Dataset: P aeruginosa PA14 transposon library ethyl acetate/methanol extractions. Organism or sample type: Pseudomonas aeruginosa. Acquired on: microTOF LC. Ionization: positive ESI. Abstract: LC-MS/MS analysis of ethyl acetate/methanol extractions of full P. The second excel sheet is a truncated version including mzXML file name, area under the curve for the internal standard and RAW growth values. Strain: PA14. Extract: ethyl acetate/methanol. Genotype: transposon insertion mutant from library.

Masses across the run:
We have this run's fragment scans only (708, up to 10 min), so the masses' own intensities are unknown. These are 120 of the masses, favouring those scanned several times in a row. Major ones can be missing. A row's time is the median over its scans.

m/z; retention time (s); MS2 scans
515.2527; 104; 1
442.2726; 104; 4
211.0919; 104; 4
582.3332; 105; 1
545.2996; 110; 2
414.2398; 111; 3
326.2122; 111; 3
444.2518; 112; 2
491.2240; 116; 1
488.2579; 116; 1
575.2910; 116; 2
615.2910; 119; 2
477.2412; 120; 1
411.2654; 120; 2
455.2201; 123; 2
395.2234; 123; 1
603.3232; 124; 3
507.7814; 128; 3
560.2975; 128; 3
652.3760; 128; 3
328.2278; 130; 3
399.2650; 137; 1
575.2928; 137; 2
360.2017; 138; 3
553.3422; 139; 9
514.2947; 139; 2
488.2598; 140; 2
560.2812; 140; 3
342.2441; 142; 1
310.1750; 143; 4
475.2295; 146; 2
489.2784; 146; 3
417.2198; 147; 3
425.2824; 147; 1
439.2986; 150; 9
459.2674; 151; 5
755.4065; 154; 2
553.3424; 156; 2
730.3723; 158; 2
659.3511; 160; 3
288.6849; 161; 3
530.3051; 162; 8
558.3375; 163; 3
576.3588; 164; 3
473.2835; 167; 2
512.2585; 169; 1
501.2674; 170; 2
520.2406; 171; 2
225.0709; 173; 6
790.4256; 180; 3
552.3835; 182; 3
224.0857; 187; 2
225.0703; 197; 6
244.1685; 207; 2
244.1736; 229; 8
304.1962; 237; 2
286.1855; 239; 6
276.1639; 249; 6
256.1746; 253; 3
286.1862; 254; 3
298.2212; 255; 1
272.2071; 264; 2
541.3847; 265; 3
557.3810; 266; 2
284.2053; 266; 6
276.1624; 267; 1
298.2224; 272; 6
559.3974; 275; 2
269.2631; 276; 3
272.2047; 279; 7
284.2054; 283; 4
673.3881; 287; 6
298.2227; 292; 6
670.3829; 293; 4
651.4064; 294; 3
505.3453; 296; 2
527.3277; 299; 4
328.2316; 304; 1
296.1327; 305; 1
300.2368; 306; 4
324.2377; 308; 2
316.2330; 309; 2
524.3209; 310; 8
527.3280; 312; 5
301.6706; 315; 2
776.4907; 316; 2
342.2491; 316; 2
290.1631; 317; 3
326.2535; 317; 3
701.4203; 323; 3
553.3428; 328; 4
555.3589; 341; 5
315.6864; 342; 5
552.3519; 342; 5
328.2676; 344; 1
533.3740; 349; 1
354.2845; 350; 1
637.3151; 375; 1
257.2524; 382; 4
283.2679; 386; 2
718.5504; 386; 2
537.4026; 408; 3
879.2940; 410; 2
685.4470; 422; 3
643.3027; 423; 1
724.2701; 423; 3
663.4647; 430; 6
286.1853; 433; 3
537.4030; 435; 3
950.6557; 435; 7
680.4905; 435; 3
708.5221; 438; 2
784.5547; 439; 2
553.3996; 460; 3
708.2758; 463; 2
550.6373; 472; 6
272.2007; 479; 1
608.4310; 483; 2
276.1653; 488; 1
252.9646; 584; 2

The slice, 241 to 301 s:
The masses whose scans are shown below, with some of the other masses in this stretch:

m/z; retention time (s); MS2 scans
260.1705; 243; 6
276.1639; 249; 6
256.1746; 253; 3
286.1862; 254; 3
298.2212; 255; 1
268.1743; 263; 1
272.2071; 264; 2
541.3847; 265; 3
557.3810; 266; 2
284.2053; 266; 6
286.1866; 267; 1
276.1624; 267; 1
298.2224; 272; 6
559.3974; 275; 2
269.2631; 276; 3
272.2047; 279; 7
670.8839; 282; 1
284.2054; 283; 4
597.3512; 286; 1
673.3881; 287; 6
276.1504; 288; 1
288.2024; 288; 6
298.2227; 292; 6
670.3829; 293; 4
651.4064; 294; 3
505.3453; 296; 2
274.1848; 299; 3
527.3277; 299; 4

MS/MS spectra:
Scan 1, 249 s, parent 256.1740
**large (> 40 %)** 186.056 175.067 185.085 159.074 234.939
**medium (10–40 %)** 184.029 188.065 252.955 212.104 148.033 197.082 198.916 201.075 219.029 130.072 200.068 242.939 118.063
Reads as calcium adduct ion (CaC13H28O2+). A better scan would help confirm this. Estimated probability 0.80.

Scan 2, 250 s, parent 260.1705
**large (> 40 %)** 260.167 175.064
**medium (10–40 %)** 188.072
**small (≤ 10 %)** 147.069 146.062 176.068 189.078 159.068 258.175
Reads as calcium adduct ion (CaC15H26N+). A better scan would help confirm this. Estimated probability 0.78.

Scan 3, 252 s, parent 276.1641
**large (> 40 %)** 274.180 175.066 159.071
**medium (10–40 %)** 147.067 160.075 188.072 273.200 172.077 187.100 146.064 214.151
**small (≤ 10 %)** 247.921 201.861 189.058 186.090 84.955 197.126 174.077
Reads as calcium adduct ion (CaC15H26NO+). A better scan would help confirm this. Estimated probability 0.73.

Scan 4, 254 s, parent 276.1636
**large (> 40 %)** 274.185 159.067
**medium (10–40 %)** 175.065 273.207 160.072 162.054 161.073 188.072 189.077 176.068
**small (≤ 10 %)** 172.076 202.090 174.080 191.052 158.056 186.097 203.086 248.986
Reads as calcium adduct ion (CaC15H26NO+). A better scan would help confirm this. Estimated probability 0.72.

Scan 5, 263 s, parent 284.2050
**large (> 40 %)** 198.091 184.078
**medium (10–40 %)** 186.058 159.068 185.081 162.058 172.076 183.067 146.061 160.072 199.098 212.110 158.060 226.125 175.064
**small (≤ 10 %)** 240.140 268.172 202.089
Ion formula probably C19H26NO+. A better scan would help confirm this.

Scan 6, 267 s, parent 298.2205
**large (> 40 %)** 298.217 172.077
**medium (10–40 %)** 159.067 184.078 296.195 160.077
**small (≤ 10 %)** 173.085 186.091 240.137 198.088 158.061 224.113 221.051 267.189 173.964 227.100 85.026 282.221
Ion C20H28NO+, likely [M+H]+ of C20H27NO; structure open. A better scan would help confirm this. Estimated probability 0.75.
Peak assignments:
158.061: C10H8NO+
160.077: C10H10NO+
172.077: C11H10NO+
186.091: C12H12NO+
240.137: C16H18NO+ (C4H10 lost)
298.217: C20H28NO+ precursor

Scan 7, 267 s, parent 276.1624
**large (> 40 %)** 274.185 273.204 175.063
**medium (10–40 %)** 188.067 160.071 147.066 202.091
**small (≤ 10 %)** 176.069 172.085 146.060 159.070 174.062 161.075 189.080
Ion formula probably C16H22NO3+. A better scan would help confirm this. Much of the strong signal is not assigned to this ion.

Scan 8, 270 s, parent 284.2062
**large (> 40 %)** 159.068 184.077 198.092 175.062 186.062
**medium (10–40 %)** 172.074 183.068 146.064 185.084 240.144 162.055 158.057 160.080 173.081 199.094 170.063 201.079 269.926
Reads as calcium adduct ion (CaC15H32O2+). A better scan would help confirm this. Estimated probability 0.69.

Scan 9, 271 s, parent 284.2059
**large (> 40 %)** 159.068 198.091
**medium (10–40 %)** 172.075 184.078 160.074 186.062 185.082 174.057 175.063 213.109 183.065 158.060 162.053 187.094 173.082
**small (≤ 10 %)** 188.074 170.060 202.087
Ion C19H26NO+, likely [M+H]+ of C19H25NO; structure open. Estimated probability 0.85. Likely class: Quinolines and derivatives.
Peak assignments:
158.060: C10H8NO+
170.060: C11H8NO+
172.075: C11H10NO+
198.091: C13H12NO+ (C6H14 lost)
Candidates for C19H25NO [M+H]+, with the chance of each:
CCCCCCCCC=Cc1cc(=O)c2ccccc2[nH]1 (in silico) (13%)
3-methyl-2-[(E)-non-1-enyl]-1H-quinolin-4-one, CCCCCCCC=Cc1[nH]c2ccccc2c(=O)c1C (3%)
something else (84%)

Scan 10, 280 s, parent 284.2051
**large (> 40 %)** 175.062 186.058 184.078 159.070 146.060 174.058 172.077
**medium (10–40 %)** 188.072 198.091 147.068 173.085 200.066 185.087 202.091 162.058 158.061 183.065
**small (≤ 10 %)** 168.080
Ion formula probably C19H26NO+. Much of the strong signal is not assigned to this ion.

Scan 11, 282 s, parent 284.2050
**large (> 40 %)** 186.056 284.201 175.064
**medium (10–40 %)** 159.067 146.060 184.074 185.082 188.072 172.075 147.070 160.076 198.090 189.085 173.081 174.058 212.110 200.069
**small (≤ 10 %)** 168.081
Reads as calcium adduct ion (CaC13H30N3O+). Estimated probability 0.91.

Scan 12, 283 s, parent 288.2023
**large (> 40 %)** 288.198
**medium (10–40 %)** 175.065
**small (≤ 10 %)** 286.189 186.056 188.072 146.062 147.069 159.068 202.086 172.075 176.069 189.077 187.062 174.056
Reads as magnesium adduct ion (MgC14H29N2ONa+). Estimated probability 0.58.

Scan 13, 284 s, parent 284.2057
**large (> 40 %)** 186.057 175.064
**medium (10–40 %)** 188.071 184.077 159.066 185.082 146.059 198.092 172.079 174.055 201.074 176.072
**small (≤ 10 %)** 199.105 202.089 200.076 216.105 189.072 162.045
Reads as calcium adduct ion (CaC15H32O2+). A better scan would help confirm this. Estimated probability 0.73.

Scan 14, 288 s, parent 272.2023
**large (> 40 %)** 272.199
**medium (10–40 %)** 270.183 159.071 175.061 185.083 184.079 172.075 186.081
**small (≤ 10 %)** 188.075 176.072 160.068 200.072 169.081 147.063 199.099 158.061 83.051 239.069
Ion C18H26NO+, likely [M+H]+ of C18H25NO; structure open.

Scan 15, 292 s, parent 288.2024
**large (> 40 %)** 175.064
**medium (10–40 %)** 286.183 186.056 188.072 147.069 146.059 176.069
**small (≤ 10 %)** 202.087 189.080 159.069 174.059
Reads as calcium adduct ion (CaC17H30N+). Estimated probability 0.56.

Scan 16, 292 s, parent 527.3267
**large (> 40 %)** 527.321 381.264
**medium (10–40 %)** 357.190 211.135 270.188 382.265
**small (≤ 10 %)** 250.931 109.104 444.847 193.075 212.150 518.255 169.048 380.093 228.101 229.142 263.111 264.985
Likely Rha-C10-C10, CCCCCCCC(CC(=O)O)OC(=O)CC(CCCCCCC)OC1OC(C)C(O)C(O)C1O or a close isomer (C26H48O9, [M+Na]+). Estimated probability 0.70. Likely class: Fatty Acyls. A better scan would help confirm this.
Peak assignments:
211.135: C12H19O3+
527.321: C26H48NaO9+ precursor

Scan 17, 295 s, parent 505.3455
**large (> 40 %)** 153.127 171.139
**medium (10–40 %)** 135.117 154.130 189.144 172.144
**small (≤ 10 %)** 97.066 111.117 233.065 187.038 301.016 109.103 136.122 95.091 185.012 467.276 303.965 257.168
Comes out with scan 16, and together they fit one molecule, C26H48O9, as [M+Na]+ there and [M+H]+ here. Likely Rha-C10-C10, CCCCCCCC(CC(=O)O)OC(=O)CC(CCCCCCC)OC1OC(C)C(O)C(O)C1O or a close isomer (C26H48O9, [M+H]+). Estimated probability 0.78. Likely class: Fatty Acyls.
Peak assignments:
97.066: C6H9O+
109.103: C8H13+
111.117: C8H15+
135.117: C10H15+
153.127: C10H17O+
171.139: C10H19O2+
187.038: C11H7O3+
233.065: C9H13O7+

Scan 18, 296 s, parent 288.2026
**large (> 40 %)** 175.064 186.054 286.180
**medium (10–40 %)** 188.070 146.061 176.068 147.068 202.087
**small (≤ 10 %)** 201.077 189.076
Reads as calcium adduct ion (CaC17H30N+). Estimated probability 0.56.

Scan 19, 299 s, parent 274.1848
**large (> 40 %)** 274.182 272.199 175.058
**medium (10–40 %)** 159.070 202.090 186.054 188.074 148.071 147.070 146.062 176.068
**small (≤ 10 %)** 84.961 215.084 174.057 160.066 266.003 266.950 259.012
Reads as calcium adduct ion (CaC14H29NNa+). Estimated probability 0.69.

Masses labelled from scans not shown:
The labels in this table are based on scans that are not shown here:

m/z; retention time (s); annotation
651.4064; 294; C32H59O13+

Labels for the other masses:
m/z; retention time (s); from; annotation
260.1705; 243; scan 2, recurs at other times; probably a calcium adduct ion (perhaps background, or a peak's tail)
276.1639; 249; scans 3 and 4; probably a calcium adduct ion
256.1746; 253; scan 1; probably a calcium adduct ion
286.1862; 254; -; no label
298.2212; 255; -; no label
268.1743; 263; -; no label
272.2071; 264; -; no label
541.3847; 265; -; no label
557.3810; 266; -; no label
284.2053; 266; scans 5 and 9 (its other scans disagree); probably C19H25NO [M+H]+
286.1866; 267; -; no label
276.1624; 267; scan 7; tentatively C16H22NO3+ (the spectrum may be mixed)
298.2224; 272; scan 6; probably C20H27NO [M+H]+
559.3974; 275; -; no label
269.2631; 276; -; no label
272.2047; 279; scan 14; probably C18H25NO [M+H]+
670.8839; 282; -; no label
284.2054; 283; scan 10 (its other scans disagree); tentatively C19H26NO+ (the spectrum may be mixed)
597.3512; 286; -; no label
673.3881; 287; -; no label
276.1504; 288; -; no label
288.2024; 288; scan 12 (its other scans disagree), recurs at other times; probably a magnesium adduct ion (perhaps background, or a peak's tail)
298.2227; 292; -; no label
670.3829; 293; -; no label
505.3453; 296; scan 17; likely Rha-C10-C10 or an isomer, C26H48O9 [M+H]+
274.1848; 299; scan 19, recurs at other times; probably a calcium adduct ion (perhaps background, or a peak's tail)
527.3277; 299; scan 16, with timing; probably [M+Na]+ of the molecule that gives 505.3453 (likely Rha-C10-C10 or an isomer)

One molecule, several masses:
- At 296 s, 2 masses probably come from one molecule, likely Rha-C10-C10 or an isomer (C26H48O9): 505.3453 [M+H]+ and 527.3277 [M+Na]+.